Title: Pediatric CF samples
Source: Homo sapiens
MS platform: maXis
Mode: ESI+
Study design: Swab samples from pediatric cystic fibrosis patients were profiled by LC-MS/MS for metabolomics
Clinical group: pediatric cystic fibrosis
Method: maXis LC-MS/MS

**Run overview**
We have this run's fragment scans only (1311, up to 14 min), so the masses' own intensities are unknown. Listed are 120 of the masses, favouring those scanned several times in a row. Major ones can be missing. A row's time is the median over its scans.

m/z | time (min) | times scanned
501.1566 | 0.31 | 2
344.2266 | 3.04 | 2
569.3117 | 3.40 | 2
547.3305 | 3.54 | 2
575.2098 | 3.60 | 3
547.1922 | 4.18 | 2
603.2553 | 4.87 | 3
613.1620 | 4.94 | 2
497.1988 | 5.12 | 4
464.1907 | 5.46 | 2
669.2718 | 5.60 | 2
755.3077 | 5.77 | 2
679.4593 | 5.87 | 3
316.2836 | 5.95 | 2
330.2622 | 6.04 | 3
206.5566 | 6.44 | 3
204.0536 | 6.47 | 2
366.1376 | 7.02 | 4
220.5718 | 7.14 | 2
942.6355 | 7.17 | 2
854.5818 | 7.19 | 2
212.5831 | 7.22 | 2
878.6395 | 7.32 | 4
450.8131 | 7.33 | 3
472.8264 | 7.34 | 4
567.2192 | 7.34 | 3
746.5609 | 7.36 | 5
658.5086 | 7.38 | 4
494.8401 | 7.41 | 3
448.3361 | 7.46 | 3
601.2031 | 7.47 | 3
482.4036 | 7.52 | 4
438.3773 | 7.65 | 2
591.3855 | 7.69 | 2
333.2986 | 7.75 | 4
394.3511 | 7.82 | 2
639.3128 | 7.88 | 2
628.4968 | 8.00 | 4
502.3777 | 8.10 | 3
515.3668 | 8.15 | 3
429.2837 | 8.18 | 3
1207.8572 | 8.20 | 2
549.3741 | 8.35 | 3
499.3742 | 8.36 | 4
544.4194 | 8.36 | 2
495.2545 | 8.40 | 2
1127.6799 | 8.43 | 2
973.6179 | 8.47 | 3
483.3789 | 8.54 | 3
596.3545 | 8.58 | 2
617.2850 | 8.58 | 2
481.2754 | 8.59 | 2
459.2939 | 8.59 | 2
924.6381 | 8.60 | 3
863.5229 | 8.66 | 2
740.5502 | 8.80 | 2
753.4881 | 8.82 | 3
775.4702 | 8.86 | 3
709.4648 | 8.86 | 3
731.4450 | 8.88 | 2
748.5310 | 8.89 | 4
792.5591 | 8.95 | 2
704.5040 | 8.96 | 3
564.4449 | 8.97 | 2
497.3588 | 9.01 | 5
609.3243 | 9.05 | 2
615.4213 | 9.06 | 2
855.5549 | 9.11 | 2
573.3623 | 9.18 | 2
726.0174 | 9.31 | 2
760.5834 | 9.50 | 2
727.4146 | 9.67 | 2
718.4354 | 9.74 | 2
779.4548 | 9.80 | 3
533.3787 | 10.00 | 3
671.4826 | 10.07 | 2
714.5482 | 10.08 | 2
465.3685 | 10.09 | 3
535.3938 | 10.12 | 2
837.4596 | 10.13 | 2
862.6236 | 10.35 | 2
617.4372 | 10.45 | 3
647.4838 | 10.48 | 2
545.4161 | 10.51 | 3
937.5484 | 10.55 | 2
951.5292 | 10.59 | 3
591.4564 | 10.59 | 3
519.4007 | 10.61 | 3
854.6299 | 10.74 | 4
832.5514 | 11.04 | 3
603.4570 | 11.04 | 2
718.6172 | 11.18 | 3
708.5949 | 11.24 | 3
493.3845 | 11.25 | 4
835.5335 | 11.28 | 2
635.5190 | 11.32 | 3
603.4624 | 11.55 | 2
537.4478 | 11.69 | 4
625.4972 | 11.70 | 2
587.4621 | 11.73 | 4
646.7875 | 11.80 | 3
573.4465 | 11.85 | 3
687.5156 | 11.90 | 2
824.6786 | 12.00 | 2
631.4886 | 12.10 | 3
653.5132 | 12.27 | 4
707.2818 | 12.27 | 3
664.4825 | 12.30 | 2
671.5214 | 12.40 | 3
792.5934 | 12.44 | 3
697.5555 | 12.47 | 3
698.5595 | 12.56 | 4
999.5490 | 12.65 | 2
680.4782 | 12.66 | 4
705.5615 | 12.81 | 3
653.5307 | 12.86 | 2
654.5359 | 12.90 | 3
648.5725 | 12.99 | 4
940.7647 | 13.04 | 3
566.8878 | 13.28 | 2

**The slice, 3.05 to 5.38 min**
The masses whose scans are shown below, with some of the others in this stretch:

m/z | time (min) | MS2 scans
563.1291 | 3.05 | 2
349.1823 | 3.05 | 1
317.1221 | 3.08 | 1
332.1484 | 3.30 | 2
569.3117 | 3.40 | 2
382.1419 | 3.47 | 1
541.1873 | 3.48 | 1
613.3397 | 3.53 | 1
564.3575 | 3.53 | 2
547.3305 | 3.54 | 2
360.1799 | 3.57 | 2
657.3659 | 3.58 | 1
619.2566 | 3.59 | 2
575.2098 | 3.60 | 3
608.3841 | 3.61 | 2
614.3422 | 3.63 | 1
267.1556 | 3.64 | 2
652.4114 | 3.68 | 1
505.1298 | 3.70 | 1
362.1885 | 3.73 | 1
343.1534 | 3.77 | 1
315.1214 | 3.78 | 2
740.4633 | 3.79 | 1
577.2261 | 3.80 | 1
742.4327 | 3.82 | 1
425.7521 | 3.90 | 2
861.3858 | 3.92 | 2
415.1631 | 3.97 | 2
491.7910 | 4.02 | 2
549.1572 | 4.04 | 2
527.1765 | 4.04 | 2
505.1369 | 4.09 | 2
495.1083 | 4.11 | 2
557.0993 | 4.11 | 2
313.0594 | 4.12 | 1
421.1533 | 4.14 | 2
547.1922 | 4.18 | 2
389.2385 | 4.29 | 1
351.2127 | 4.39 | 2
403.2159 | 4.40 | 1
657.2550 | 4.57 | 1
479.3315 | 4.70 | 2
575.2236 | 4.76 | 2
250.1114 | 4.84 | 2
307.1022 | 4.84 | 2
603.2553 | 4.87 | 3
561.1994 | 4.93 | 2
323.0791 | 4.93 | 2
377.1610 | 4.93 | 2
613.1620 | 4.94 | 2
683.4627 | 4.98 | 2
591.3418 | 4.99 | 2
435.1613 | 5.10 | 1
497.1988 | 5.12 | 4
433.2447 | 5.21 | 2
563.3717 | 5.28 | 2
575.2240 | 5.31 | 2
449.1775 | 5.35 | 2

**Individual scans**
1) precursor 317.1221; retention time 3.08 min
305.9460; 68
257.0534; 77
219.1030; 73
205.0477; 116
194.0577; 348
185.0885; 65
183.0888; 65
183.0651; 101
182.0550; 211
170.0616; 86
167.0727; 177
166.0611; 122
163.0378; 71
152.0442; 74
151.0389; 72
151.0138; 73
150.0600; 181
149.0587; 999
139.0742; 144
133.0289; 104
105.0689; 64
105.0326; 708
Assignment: Tentative composition C14H21O8+. (p = 0.57).
Annotated peaks: 194.0577: C10H10O4+• | 183.0651: C9H11O4+ | 166.0611: C9H10O3+• | 163.0378: C9H7O3+ | 151.0389: C8H7O3+ | 149.0587: C9H9O2+ | 139.0742: C8H11O2+ | 133.0289: C8H5O2+ | 105.0689: C8H9+ | 105.0326: C7H5O+

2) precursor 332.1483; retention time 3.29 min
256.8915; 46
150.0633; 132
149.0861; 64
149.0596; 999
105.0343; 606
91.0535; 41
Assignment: [M+NH4]+ of C18H18O5, probably Diethylene glycol dibenzoate, O=C(OCCOCCOC(=O)c1ccccc1)c1ccccc1. This scan alone may not settle the call. (p = 0.85).
Candidates for C18H18O5 [M+NH4]+, with the chance of each: 85% Diethylene glycol dibenzoate, O=C(OCCOCCOC(=O)c1ccccc1)c1ccccc1 | 15% none of these
Annotated peaks: 149.0596: C9H9O2+ (*CCOC(=O)c1ccccc1) | 91.0535: C7H7+

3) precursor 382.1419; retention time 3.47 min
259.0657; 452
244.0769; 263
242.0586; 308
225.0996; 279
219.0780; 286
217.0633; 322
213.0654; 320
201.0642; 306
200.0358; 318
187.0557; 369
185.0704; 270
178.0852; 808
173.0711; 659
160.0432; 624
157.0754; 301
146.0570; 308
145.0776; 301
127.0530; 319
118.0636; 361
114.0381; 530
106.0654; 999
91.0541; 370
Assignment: Tentative composition C17H24N3O5S+. This scan alone may not settle the call. (p = 0.74).
Annotated peaks: 259.0657: C14H13NO2S+• | 244.0769: C11H16O4S+• | 242.0586: C9H12N3O3S+ | 225.0996: C11H15NO4+• | 213.0654: C12H9N2O2+ | 201.0642: C11H9N2O2+ | 185.0704: C11H9N2O+ | 178.0852: C10H12NO2+ | 173.0711: C10H9N2O+ | 160.0432: C6H10NO2S+ | 157.0754: C10H9N2+ | 127.0530: C10H7+ | 106.0654: C7H8N+ | 91.0541: C7H7+

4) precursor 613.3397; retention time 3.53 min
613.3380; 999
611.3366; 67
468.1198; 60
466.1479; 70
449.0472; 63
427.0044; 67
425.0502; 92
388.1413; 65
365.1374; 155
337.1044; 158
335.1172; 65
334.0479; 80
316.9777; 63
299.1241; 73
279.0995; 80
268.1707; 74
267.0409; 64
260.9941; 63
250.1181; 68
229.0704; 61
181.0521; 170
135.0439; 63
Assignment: Tentative composition C26H54NaO14+. This ion alone may not settle the call.

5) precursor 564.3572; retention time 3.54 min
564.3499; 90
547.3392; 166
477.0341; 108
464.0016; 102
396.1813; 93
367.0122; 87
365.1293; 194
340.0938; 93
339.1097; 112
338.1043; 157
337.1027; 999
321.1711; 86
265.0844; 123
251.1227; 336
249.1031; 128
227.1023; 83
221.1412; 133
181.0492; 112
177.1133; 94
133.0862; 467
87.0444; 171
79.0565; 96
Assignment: Tentative composition C24H54NO13+. Much of the strong signal is not assigned to this ion.

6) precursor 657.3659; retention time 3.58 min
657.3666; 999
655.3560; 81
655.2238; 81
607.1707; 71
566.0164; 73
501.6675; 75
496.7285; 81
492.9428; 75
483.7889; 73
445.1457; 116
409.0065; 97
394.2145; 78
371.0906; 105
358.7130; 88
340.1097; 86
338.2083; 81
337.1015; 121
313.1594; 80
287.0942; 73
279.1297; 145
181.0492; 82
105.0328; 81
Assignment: Tentative composition C28H58NaO15+. This ion alone may not settle the call.

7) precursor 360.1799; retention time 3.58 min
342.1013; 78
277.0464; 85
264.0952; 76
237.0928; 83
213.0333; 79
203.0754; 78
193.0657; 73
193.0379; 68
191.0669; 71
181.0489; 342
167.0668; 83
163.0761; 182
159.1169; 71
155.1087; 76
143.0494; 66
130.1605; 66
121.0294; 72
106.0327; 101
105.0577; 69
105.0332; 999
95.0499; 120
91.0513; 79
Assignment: Tentative composition C20H26NO5+. (p = 0.81).
Annotated peaks: 181.0489: C9H9O4+ | 159.1169: C12H15+ | 143.0494: C10H7O+ | 105.0332: C7H5O+ | 95.0499: C6H7O+

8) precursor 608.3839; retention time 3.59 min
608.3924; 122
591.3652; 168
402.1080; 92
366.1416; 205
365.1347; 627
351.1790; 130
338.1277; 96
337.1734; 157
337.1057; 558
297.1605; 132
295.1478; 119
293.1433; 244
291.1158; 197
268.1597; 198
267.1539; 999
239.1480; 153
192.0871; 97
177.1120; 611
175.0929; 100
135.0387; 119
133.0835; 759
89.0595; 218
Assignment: Tentative composition C26H58NO14+. This scan alone may not settle the call. Much of the strong signal is not assigned to this ion.

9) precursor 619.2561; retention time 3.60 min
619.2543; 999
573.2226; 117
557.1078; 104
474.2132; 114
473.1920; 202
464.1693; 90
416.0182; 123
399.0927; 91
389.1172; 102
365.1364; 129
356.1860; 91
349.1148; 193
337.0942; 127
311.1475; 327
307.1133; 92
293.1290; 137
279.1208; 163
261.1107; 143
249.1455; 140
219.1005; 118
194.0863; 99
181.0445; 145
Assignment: Tentative composition C26H44NaO15+. This scan alone may not settle the call.

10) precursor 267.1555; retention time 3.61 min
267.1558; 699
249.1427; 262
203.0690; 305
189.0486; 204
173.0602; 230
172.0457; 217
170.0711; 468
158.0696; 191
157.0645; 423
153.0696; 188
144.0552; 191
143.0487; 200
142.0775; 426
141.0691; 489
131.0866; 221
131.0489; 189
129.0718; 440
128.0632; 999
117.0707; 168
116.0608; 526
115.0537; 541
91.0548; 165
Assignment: C13H24NaO4+; most likely C13H24O4 as [M+Na]+. No structure assigned.

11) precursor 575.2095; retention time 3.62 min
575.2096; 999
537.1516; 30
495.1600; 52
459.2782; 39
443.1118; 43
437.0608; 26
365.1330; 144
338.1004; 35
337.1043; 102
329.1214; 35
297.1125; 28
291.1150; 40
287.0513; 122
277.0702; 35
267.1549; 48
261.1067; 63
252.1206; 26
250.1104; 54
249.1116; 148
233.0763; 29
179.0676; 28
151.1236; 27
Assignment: Tentative composition C27H36NaO12+. This scan alone may not settle the call. (p = 0.79).
Annotated peaks: 575.2096: C27H36NaO12+ (precursor) | 365.1330: C20H22NaO5+ | 338.1004: C16H18O8+• | 337.1043: C18H18NaO5+ | 297.1125: C18H17O4+ | 287.0513: C13H12NaO6+ | 277.0702: C14H13O6+ | 267.1549: C13H24NaO4+ | 249.1116: C14H17O4+ | 179.0676: C8H12NaO3+

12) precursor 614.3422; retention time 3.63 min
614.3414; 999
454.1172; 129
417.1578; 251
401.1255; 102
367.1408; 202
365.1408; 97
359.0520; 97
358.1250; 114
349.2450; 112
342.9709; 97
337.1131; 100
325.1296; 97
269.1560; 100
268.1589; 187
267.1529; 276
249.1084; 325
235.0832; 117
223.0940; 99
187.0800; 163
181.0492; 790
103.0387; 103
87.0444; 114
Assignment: By mass alone: 103.0387 C4H7O3+, 87.0444 C4H7O2+. No confident formula. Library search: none.

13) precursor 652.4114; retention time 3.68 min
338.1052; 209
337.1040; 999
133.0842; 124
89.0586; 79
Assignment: The ion is C28H62NO15+. This scan alone may not settle the call.

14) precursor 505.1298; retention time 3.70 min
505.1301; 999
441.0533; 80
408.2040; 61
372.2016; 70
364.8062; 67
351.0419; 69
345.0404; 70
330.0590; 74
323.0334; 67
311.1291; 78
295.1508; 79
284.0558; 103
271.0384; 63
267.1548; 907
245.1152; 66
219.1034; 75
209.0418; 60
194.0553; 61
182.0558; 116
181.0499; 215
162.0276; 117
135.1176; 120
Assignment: Tentative composition C22H26NaO12+. This scan alone may not settle the call.

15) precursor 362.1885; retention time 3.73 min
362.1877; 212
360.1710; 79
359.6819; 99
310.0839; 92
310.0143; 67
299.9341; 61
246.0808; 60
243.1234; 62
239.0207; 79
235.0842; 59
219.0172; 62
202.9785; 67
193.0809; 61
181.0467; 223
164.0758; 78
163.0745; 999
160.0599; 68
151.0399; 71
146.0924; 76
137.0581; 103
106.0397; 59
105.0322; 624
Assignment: By mass alone: 106.0397 C5H4N3+. No confident formula. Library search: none.

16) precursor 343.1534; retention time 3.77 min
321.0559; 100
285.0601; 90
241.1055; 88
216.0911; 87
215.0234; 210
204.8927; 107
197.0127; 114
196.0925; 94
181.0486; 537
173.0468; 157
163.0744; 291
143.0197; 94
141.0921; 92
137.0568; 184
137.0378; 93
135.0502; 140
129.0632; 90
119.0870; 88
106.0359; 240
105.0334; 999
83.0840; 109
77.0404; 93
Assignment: C20H23O5+; most likely C20H22O5 as [M+H]+. No structure assigned. (p = 0.80).
Candidates for C20H22O5 [M+H]+, with the chance of each: 15% 3-(3-benzoyloxypropoxy)propyl benzoate, O=C(OCCCOCCCOC(=O)c1ccccc1)c1ccccc1 | 13% Di(propylene glycol) dibenzoate, CC(COCC(C)OC(=O)c1ccccc1)OC(=O)c1ccccc1 | 7% 2-(2-benzoyloxypropoxy)propyl benzoate, CC(COC(=O)c1ccccc1)OCC(C)OC(=O)c1ccccc1 | 65% none of these
Annotated peaks: 241.1055: C12H17O5+ | 181.0486: C9H9O4+ | 163.0744: C10H11O2+ | 105.0334: C7H5O+

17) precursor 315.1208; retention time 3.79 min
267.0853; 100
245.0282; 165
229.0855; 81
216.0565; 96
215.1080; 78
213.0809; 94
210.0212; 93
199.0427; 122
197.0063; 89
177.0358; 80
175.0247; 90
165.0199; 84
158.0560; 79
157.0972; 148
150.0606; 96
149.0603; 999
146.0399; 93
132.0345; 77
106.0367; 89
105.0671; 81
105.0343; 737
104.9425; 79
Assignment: Tentative composition C18H19O5+.

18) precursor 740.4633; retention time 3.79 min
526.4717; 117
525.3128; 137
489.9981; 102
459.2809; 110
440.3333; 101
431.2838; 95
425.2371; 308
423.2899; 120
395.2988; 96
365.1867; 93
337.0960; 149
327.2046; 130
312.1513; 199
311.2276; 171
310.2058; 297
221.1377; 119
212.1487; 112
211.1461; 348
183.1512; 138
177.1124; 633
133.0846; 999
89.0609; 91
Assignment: [M+NH4]+ of C32H66O17, probably HO-PEG16-OH, OCCOCCOCCOCCOCCOCCOCCOCCOCCOCCOCCOCCOCCOCCOCCOCCO. This scan alone may not settle the call. (p = 0.78).
Candidates for C32H66O17 [M+NH4]+, with the chance of each: 78% HO-PEG16-OH, OCCOCCOCCOCCOCCOCCOCCOCCOCCOCCOCCOCCOCCOCCOCCOCCO | 22% none of these
Annotated peaks: 459.2809: C20H43O11+ (*OCCOCCOCCOCCOCCOCCOCCOCCOCCOCCO) | 395.2988: C20H43O7+ | 337.0960: C9H21O13+ | 327.2046: C17H29NO5+• | 312.1513: C23H20O+• | 221.1377: C10H21O5+ (*CCOCCOCCOCCOCCO) | 177.1124: C8H17O4+ (*CCOCCOCCOCCO) | 133.0846: C6H13O3+ (*CCOCCOCCO)

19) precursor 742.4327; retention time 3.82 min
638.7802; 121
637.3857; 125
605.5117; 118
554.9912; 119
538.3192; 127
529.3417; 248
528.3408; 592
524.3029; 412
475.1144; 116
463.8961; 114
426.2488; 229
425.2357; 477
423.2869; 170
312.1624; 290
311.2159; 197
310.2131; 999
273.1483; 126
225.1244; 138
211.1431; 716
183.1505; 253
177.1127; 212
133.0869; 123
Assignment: C34H60N7O11+; most likely C34H59N7O11 as [M+H]+. No structure assigned. This scan alone may not settle the call. (p = 0.85).
Annotated peaks: 637.3857: C28H55N5O11+• | 528.3408: C30H46N3O5+ | 426.2488: C22H36NO7+ | 312.1624: C8H22N7O6+ | 273.1483: C17H21O3+ | 225.1244: C14H15N3+• | 211.1431: C11H19N2O2+ | 177.1127: C9H13N4+

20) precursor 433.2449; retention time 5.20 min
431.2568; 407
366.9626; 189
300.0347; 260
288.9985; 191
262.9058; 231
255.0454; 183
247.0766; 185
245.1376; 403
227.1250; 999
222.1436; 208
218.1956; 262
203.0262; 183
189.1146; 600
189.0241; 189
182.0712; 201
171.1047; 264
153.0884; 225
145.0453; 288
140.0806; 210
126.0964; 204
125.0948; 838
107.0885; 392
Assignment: By mass alone: 140.0806 C6H10N3O+. No confident formula. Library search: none.

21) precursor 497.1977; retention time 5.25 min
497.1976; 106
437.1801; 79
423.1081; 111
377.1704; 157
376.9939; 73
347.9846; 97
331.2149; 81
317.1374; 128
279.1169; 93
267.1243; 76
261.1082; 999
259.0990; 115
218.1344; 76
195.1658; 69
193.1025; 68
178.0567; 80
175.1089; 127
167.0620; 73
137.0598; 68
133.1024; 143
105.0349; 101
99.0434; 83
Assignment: By mass alone: 137.0598 C8H9O2+. No confident formula. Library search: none.

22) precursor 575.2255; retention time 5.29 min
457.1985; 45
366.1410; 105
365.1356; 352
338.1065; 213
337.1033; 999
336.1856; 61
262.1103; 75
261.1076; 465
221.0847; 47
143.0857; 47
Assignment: Tentative composition C31H36NaO9+. This scan alone may not settle the call. (p = 0.72).
Annotated peaks: 337.1033: C18H18NaO5+ | 261.1076: C13H18NaO4+ | 143.0857: C11H11+

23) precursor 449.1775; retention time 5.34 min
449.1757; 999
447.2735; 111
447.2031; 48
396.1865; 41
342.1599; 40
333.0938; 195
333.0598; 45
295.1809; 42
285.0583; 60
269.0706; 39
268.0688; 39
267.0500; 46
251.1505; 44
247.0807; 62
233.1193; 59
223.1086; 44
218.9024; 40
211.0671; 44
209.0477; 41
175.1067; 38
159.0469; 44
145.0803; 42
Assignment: Tentative composition C21H30NaO9+. This scan alone may not settle the call.

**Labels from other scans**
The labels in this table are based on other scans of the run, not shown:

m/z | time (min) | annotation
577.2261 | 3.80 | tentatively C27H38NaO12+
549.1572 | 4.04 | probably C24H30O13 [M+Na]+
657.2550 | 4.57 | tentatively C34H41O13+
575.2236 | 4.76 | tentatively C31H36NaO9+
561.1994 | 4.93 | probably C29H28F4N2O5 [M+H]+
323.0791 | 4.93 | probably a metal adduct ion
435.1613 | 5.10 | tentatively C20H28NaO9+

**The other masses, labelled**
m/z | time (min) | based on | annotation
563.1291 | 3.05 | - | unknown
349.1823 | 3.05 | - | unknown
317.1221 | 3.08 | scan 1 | tentatively C14H21O8+
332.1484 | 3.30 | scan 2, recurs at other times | likely Diethylene glycol dibenzoate, C18H18O5 [M+NH4]+, usually a lab contaminant (perhaps background, or a peak's tail)
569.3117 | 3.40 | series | likely an ethoxylated polymer, one of a series with steps of C2H4O
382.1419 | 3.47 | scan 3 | tentatively C17H24N3O5S+
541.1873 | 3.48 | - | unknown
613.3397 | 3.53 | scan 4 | tentatively C26H54NaO14+, in a PEG-type series, so probably a contaminant
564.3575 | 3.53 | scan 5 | tentatively C24H54NO13+ (the spectrum may be mixed)
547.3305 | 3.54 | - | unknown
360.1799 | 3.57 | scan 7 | tentatively C20H26NO5+
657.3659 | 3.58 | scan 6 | tentatively C28H58NaO15+, in a PEG-type series, so probably a contaminant
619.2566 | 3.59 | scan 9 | tentatively C26H44NaO15+
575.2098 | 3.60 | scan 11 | tentatively C27H36NaO12+
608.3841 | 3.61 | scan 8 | tentatively C26H58NO14+ (the spectrum may be mixed)
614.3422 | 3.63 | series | likely an ethoxylated polymer, one of a series with steps of C2H4O
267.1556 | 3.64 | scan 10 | probably C13H24O4 [M+Na]+
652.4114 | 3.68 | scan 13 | probably C28H62NO15+
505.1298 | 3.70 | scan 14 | tentatively C22H26NaO12+
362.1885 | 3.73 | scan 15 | unknown
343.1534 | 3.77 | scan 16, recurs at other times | probably C20H22O5 [M+H]+ (perhaps background, or a peak's tail)
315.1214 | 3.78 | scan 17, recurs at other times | tentatively C18H19O5+ (perhaps background, or a peak's tail)
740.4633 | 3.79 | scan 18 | likely HO-PEG16-OH, C32H66O17 [M+NH4]+, usually a lab contaminant
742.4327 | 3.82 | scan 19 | probably C34H59N7O11 [M+H]+
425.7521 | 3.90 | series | likely an ethoxylated polymer, one of a series with steps of C2H4O
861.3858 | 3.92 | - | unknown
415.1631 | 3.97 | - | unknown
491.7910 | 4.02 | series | likely an ethoxylated polymer, one of a series with steps of C2H4O
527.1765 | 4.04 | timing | probably [M+H]+ of the molecule that gives 549.1572 (C24H30O13)
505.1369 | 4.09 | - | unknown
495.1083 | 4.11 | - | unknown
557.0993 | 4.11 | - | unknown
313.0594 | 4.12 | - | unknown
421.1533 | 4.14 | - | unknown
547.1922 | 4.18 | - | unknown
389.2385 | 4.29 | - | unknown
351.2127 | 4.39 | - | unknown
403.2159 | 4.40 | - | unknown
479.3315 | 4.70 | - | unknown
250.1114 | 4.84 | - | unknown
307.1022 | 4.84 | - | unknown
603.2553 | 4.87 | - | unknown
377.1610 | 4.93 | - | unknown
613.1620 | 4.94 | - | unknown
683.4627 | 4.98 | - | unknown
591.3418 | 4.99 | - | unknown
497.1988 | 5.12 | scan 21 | unknown
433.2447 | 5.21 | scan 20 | unknown
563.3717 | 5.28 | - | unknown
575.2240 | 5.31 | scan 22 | tentatively C31H36NaO9+
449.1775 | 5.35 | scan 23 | tentatively C21H30NaO9+

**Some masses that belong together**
- At 4.04 min, 2 masses probably come from one molecule, C24H30O13: 549.1572 [M+Na]+ and 527.1765 [M+H]+.